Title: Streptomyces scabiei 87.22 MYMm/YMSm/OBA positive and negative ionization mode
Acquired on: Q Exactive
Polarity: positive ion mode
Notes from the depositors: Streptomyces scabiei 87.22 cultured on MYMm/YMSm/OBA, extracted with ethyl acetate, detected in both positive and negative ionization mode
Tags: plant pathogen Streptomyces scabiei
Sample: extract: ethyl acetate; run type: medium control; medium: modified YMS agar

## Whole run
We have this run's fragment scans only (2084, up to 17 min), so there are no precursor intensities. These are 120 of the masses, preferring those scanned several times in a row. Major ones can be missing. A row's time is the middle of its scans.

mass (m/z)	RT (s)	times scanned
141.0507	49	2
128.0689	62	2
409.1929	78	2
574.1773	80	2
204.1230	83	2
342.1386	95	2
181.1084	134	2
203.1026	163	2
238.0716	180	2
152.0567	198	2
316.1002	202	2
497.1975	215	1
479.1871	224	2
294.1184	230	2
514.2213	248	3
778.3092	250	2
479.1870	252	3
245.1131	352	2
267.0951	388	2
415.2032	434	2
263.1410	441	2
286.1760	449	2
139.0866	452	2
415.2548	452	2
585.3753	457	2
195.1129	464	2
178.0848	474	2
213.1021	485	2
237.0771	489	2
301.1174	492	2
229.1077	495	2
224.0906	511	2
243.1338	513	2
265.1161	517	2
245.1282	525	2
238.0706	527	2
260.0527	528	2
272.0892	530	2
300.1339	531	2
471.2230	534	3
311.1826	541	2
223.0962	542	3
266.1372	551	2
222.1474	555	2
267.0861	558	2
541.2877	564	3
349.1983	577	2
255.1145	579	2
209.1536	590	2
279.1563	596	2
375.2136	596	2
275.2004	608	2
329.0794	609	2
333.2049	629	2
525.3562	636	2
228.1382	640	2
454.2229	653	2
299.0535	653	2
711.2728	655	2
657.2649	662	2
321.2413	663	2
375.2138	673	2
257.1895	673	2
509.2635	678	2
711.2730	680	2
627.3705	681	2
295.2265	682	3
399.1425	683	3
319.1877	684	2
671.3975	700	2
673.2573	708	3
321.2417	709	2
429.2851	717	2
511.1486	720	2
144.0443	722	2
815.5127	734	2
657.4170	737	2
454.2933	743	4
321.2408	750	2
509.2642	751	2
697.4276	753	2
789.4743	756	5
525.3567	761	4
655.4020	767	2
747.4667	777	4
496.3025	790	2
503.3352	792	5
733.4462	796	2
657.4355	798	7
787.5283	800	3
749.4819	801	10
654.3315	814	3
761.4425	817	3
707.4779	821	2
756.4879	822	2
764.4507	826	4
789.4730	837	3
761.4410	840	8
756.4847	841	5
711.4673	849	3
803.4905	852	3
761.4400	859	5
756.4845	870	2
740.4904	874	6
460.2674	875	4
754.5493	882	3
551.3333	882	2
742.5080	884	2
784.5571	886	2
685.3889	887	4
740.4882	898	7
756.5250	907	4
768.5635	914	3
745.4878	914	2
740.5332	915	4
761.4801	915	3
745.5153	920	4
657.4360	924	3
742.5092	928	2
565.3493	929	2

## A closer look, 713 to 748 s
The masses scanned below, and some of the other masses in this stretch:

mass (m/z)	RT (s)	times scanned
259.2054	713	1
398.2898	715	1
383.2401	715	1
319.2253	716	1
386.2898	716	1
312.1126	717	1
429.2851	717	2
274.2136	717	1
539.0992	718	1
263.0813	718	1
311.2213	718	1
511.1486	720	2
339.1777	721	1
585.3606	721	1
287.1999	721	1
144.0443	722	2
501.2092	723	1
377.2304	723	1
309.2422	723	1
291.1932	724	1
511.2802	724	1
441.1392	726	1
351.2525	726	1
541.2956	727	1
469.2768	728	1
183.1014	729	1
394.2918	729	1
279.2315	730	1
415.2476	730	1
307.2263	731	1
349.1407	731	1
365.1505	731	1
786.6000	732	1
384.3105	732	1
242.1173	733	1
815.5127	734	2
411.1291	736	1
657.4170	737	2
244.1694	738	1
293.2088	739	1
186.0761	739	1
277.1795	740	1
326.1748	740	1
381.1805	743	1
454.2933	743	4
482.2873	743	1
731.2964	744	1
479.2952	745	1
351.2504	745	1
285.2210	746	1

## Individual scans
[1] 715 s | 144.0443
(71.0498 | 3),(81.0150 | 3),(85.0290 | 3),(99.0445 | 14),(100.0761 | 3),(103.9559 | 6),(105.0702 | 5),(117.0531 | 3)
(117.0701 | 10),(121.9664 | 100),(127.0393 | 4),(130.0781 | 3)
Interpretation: No confident match or formula.

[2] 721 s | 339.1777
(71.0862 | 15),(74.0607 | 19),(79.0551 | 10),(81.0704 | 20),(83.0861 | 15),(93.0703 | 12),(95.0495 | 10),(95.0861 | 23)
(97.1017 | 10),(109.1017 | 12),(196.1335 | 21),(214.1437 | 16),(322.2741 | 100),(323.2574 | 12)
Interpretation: By mass alone: 109.1017 C8H13+, 97.1017 C7H13+, 95.0861 C7H11+, 95.0495 C6H7O+, 93.0703 C7H9+, 83.0861 C6H11+, 81.0704 C6H9+, 74.0607 C3H8NO+.

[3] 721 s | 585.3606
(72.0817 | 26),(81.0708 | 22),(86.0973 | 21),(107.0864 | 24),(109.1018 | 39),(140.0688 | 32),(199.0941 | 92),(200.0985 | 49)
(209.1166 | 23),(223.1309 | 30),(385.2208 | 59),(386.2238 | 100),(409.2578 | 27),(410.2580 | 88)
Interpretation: By mass alone: 109.1018 C8H13+.

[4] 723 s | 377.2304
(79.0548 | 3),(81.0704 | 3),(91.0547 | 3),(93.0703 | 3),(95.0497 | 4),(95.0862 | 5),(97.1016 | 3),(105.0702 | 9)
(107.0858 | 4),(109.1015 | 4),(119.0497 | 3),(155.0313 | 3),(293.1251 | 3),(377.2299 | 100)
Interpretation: By mass alone: 109.1015 C8H13+, 107.0858 C8H11+, 105.0702 C8H9+, 97.1016 C7H13+, 95.0862 C7H11+, 95.0497 C6H7O+, 93.0703 C7H9+, 91.0547 C7H7+, 81.0704 C6H9+, 79.0548 C6H7+. Often a marker: 91.0547 (benzyl or tropylium); isomers are possible.

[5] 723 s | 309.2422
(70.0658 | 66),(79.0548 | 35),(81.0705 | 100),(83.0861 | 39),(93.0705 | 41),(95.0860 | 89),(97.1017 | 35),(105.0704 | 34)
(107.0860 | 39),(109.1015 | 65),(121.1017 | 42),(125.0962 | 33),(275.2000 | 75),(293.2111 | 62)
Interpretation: By mass alone: 125.0962 C8H13O+, 121.1017 C9H13+, 109.1015 C8H13+, 107.0860 C8H11+, 105.0704 C8H9+, 97.1017 C7H13+, 95.0860 C7H11+, 93.0705 C7H9+, 83.0861 C6H11+, 81.0705 C6H9+, 79.0548 C6H7+.

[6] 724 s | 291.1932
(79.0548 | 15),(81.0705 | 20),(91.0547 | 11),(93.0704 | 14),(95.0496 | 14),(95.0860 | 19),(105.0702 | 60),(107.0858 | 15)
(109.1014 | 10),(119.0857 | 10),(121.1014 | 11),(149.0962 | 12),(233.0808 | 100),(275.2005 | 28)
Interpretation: By mass alone: 121.1014 C9H13+, 109.1014 C8H13+, 107.0858 C8H11+, 95.0860 C7H11+, 95.0496 C6H7O+, 93.0704 C7H9+, 91.0547 C7H7+, 81.0705 C6H9+, 79.0548 C6H7+.

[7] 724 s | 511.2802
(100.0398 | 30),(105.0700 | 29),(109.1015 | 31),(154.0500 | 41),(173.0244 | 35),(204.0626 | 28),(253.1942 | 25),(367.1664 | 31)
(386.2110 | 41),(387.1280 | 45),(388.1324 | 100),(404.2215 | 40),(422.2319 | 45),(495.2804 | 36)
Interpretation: Ion C29H39N2O6+, likely [M+H]+ of C29H38N2O6; structure open. Confidence 0.74.
Peaks: 422.2319: C26H32NO4+ (loss of C3H7NO2); 404.2215: C26H30NO3+; 386.2110: C26H28NO2+; 367.1664: C21H23N2O4+; 154.0500: C7H8NO3+; 109.1015: C8H13+; 105.0700: C8H9+; 100.0398: C4H6NO2+

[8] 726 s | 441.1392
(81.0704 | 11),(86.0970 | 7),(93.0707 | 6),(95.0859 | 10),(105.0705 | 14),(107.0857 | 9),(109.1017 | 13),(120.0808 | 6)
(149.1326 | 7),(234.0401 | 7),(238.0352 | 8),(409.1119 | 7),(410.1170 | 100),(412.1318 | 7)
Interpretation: By mass alone: 149.1326 C11H17+, 120.0808 C8H10N+, 109.1017 C8H13+, 107.0857 C8H11+, 105.0705 C8H9+, 95.0859 C7H11+, 86.0970 C5H12N+, 81.0704 C6H9+.

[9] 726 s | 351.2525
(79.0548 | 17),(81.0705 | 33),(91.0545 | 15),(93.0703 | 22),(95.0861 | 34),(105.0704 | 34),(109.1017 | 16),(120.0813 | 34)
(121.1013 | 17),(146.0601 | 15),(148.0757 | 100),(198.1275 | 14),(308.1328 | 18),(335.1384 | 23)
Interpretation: By mass alone: 121.1013 C9H13+, 120.0813 C8H10N+, 109.1017 C8H13+, 105.0704 C8H9+, 95.0861 C7H11+, 93.0703 C7H9+, 91.0545 C7H7+, 81.0705 C6H9+, 79.0548 C6H7+. Often a marker: 120.0813 (phenylalanine immonium), 91.0545 (benzyl or tropylium); isomers are possible.

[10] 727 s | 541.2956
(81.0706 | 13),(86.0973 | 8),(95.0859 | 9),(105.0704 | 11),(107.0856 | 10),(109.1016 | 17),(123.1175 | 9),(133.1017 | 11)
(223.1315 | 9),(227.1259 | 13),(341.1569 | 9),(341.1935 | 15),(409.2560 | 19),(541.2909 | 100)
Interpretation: By mass alone: 133.1017 C10H13+, 123.1175 C9H15+, 109.1016 C8H13+, 107.0856 C8H11+, 105.0704 C8H9+, 95.0859 C7H11+.

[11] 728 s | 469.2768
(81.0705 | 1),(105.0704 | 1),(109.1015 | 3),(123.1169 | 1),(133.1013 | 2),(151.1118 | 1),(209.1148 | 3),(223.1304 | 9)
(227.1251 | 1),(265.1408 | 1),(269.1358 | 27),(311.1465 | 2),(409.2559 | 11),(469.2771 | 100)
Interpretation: Mass differences fit C2H4O2 to 409.2559. Candidate ion formulas, none certain: C23H42NaO8+, score 0.56. Top candidate: [M+Na]+ of C23H42O8. If C23H42NaO8+: assigned ions: 409.2559 C21H38NaO6+, 311.1465 C14H24NaO6+, 269.1358 C12H22NaO5+, 265.1408 C13H22NaO4+, 227.1251 C10H20NaO4+, 223.1304 C11H20NaO3+, 209.1148 C10H18NaO3+, 151.1118 C10H15O+, 133.1013 C10H13+, 123.1169 C9H15+, 109.1015 C8H13+, 81.0705 C6H9+.

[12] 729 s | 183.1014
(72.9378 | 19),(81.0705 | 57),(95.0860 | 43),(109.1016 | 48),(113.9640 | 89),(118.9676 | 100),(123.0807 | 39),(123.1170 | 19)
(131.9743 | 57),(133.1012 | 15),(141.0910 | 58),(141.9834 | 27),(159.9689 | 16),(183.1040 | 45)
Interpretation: Ion C10H15O3+, likely [M+H]+ of C10H14O3; structure open. Confidence 0.87.
Peaks: 141.0910: C8H13O2+ (loss of C2H2O); 123.0807: C8H11O+ (loss of C2H4O2); 109.1016: C8H13+ (loss of C2H2O3); 95.0860: C7H11+ (loss of C3H4O3); 81.0705: C6H9+

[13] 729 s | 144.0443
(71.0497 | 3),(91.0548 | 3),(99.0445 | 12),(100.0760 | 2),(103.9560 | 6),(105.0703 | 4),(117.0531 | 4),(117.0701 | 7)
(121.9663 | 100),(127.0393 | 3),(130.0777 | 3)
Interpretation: No confident match or formula.

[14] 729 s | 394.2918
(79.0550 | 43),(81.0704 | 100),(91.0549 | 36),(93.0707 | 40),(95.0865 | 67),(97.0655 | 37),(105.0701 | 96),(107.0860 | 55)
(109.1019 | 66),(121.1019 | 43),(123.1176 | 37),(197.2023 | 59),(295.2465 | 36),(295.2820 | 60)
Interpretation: By mass alone: 107.0860 C8H11+, 105.0701 C8H9+, 91.0549 C7H7+, 81.0704 C6H9+. Often a marker: 91.0549 (benzyl or tropylium); isomers are possible.

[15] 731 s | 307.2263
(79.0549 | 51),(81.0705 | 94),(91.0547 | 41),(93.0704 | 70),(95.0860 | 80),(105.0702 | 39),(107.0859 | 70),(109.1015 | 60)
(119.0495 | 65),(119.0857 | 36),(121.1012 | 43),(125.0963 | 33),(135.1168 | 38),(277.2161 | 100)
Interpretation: Tentatively the lipid MG 16:3 (C19H32O4, [M+H-H2O]+). Confidence 0.56.
Peaks: 277.2161: C18H29O2+ (loss of CH2O); 135.1168: C10H15+; 125.0963: C8H13O+; 121.1012: C9H13+; 119.0857: C9H11+; 119.0495: C8H7O+; 109.1015: C8H13+; 107.0859: C8H11+; 105.0702: C8H9+; 95.0860: C7H11+; 93.0704: C7H9+; 91.0547: C7H7+; 81.0705: C6H9+; 79.0549: C6H7+

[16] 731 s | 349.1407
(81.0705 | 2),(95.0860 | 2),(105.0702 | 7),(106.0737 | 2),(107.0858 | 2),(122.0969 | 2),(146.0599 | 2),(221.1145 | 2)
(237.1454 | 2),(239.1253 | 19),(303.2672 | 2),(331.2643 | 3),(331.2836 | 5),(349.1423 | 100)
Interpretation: By mass alone: 146.0599 C9H8NO+, 122.0969 C8H12N+, 107.0858 C8H11+, 105.0702 C8H9+, 95.0860 C7H11+, 81.0705 C6H9+.

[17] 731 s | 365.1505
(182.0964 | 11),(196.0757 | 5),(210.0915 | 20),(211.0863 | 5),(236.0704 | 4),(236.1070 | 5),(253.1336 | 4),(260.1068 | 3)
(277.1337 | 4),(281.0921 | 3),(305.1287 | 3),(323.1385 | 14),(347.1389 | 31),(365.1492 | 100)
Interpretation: Ion C21H21N2O4+, likely [M+H]+ of C21H20N2O4; structure open. Confidence 0.88.
Peaks: 365.1492: C21H21N2O4+ (precursor); 347.1389: C21H19N2O3+ (loss of H2O); 323.1385: C19H19N2O3+ (loss of C2H2O); 305.1287: C19H17N2O2+ (loss of C2H4O2); 281.0921: C16H13N2O3+ (loss of C5H8O); 277.1337: C18H17N2O+ (loss of C3H4O3); 260.1068: C18H14NO+; 253.1336: C16H17N2O+; 236.1070: C16H14NO+; 236.0704: C15H10NO2+; 211.0863: C13H11N2O+; 210.0915: C14H12NO+; 196.0757: C13H10NO+; 182.0964: C13H12N+

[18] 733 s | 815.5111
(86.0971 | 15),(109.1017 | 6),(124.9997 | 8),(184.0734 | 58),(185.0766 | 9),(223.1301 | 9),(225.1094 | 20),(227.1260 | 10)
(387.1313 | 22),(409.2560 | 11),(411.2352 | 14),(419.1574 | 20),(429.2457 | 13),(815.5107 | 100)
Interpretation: By mass alone: 109.1017 C8H13+, 86.0971 C5H12N+.

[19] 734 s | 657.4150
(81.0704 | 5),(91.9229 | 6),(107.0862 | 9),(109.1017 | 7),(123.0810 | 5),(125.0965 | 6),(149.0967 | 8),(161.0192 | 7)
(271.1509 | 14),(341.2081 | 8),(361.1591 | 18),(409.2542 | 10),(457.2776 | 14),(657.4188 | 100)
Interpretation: By mass alone: 149.0967 C10H13O+, 125.0965 C8H13O+, 123.0810 C8H11O+, 109.1017 C8H13+, 107.0862 C8H11+, 81.0704 C6H9+.

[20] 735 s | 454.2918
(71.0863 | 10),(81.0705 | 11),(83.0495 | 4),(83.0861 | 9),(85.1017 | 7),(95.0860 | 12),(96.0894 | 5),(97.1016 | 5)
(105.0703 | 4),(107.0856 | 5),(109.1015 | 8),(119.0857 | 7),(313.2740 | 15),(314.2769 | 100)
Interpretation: Ion formula probably C21H45NO7P+.

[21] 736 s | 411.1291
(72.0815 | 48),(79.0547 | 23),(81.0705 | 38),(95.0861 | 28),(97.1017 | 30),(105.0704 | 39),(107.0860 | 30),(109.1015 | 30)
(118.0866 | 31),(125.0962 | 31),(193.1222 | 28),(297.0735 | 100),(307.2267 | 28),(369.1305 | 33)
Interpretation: By mass alone: 125.0962 C8H13O+, 118.0866 C5H12NO2+, 109.1015 C8H13+, 107.0860 C8H11+, 105.0704 C8H9+, 97.1017 C7H13+, 95.0861 C7H11+, 81.0705 C6H9+, 79.0547 C6H7+.

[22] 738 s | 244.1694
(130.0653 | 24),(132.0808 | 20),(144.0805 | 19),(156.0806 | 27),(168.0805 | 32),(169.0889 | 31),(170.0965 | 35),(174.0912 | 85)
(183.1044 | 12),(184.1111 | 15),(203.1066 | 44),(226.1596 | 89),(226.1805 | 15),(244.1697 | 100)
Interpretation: Ion C16H22NO+, likely [M+H]+ of C16H21NO; structure open. Confidence 0.82.
Peaks: 244.1697: C16H22NO+ (precursor); 226.1596: C16H20N+ (loss of H2O); 183.1044: C13H13N+•; 174.0912: C11H12NO+ (loss of C5H10); 170.0965: C12H12N+ (loss of C4H10O); 169.0889: C12H11N+•; 156.0806: C11H10N+ (loss of C5H12O); 144.0805: C10H10N+; 132.0808: C9H10N+; 130.0653: C9H8N+

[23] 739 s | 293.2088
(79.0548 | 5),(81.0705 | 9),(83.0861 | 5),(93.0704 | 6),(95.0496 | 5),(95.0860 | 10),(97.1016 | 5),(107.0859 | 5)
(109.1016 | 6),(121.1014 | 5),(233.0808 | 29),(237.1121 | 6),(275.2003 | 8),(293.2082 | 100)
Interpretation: By mass alone: 109.1016 C8H13+, 97.1016 C7H13+, 95.0860 C7H11+, 93.0704 C7H9+, 83.0861 C6H11+, 81.0705 C6H9+, 79.0548 C6H7+.

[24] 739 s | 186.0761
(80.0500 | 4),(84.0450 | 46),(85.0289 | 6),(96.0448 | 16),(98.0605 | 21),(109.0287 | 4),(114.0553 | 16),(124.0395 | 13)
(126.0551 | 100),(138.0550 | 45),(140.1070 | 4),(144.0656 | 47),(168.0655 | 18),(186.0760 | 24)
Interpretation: The ion is C8H12NO4+. Confidence 1.00.
Peaks: 186.0760: C8H12NO4+ (precursor); 168.0655: C8H10NO3+ (loss of H2O); 144.0656: C6H10NO3+ (loss of C2H2O); 138.0550: C7H8NO2+ (loss of CH4O2); 126.0551: C6H8NO2+ (loss of C2H4O2); 124.0395: C6H6NO2+ (loss of C2H6O2); 114.0553: C5H8NO2+ (loss of C3H4O2); 109.0287: C6H5O2+ (loss of C2H7NO2); 98.0605: C5H8NO+ (loss of C3H4O3); 96.0448: C5H6NO+ (loss of C3H6O3); 85.0289: C4H5O2+; 84.0450: C4H6NO+; 80.0500: C5H6N+

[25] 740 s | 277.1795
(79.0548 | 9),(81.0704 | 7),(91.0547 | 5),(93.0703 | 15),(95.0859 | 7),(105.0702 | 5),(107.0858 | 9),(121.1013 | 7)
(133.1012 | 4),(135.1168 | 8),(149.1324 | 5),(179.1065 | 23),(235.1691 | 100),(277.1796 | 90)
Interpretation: Ion C17H25O3+, likely [M+H]+ of C17H24O3; structure open. Confidence 0.81.
Peaks: 277.1796: C17H25O3+ (precursor); 235.1691: C15H23O2+ (loss of C2H2O); 179.1065: C11H15O2+ (loss of C6H10O); 149.1324: C11H17+; 135.1168: C10H15+; 133.1012: C10H13+; 121.1013: C9H13+; 107.0858: C8H11+; 105.0702: C8H9+; 95.0859: C7H11+; 93.0703: C7H9+; 91.0547: C7H7+; 81.0704: C6H9+; 79.0548: C6H7+

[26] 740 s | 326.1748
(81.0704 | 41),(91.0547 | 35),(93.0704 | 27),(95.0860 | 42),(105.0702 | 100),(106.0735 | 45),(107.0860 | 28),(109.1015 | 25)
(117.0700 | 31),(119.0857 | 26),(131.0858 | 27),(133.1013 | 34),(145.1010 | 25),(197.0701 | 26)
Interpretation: By mass alone: 145.1010 C11H13+, 133.1013 C10H13+, 131.0858 C10H11+, 119.0857 C9H11+, 117.0700 C9H9+, 109.1015 C8H13+, 107.0860 C8H11+, 105.0702 C8H9+, 95.0860 C7H11+, 93.0704 C7H9+, 91.0547 C7H7+, 81.0704 C6H9+. Often a marker: 91.0547 (benzyl or tropylium); isomers are possible.

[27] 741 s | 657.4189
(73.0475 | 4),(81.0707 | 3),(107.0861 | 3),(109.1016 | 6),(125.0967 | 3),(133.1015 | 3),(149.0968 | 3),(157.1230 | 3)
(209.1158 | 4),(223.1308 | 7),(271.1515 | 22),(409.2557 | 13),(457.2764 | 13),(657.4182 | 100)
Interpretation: By mass alone: 157.1230 C9H17O2+, 149.0968 C10H13O+, 133.1015 C10H13+, 125.0967 C8H13O+, 109.1016 C8H13+, 107.0861 C8H11+.

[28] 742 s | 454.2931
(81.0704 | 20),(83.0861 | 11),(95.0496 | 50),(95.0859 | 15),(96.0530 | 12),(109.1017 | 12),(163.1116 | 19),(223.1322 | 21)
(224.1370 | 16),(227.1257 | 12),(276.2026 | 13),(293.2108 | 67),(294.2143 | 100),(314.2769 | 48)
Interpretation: Ion formula probably C21H45NO7P+. A better scan would help confirm this.

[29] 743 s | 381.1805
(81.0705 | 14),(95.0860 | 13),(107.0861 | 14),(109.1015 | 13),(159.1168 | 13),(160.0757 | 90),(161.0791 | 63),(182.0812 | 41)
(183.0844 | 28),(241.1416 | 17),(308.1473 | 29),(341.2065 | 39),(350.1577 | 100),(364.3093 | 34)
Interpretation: By mass alone: 159.1168 C12H15+, 109.1015 C8H13+, 107.0861 C8H11+, 95.0860 C7H11+, 81.0705 C6H9+.

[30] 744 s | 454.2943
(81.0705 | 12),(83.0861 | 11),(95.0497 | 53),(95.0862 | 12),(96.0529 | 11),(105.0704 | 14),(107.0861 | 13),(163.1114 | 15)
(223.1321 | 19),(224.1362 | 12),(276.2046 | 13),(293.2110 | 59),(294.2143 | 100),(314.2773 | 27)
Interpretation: Ion formula probably C21H45NO7P+. A better scan would help confirm this. Confidence 0.57.
Peaks: 293.2110: C18H29O3+; 163.1114: C11H15O+; 107.0861: C8H11+; 105.0704: C8H9+; 95.0862: C7H11+; 95.0497: C6H7O+; 83.0861: C6H11+; 81.0705: C6H9+

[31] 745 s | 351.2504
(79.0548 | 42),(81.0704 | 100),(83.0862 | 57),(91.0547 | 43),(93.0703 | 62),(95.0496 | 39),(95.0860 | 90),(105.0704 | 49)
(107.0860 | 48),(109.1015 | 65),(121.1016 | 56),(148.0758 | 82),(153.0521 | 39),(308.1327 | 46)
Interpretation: By mass alone: 121.1016 C9H13+, 109.1015 C8H13+, 107.0860 C8H11+, 105.0704 C8H9+, 95.0860 C7H11+, 95.0496 C6H7O+, 93.0703 C7H9+, 91.0547 C7H7+, 81.0704 C6H9+, 79.0548 C6H7+. Often a marker: 91.0547 (benzyl or tropylium); isomers are possible.

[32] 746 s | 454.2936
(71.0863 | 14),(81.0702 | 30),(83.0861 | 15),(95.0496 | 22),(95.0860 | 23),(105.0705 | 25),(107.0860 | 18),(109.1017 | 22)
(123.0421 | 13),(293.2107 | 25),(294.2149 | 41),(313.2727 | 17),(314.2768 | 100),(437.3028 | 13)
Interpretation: Ion formula probably C21H45NO7P+. Confidence 0.58. Class: Glycerophospholipids.
Peaks: 293.2107: C18H29O3+; 109.1017: C8H13+; 107.0860: C8H11+; 105.0705: C8H9+; 95.0860: C7H11+; 95.0496: C6H7O+; 83.0861: C6H11+; 81.0702: C6H9+; 71.0863: C5H11+

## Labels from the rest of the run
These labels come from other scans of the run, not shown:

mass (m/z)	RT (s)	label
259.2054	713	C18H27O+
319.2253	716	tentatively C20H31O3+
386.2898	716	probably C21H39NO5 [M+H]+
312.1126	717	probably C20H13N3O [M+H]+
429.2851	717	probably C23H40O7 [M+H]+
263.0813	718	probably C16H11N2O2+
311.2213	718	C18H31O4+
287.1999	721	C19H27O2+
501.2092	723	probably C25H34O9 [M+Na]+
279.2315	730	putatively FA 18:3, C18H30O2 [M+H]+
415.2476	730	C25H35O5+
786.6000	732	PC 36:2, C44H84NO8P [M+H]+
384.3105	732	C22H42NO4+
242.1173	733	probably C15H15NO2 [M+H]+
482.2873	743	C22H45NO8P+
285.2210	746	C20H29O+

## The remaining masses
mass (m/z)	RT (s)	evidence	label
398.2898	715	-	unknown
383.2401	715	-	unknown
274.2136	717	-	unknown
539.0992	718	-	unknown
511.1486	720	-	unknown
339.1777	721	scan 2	unknown
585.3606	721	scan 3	unknown
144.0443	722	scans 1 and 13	unknown
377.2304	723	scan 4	unknown
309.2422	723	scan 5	unknown
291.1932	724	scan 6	unknown
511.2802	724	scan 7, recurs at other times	probably C29H38N2O6 [M+H]+ (perhaps background, or a peak's tail)
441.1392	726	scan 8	unknown
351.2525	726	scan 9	unknown
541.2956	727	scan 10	unknown
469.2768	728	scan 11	unknown
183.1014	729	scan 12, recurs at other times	probably C10H14O3 [M+H]+ (perhaps background, or a peak's tail)
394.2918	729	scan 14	unknown
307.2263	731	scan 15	tentatively MG 16:3, C19H32O4 [M+H-H2O]+
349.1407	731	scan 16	unknown
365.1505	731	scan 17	probably C21H20N2O4 [M+H]+
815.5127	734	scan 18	unknown
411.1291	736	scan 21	unknown
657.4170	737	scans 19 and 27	unknown
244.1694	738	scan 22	probably C16H21NO [M+H]+
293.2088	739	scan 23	unknown
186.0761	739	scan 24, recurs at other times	C8H12NO4+ (perhaps background, or a peak's tail)
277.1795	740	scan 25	probably C17H24O3 [M+H]+
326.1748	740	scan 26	unknown
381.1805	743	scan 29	unknown
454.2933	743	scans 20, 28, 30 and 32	tentatively C21H45NO7P+
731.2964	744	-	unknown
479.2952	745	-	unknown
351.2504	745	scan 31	unknown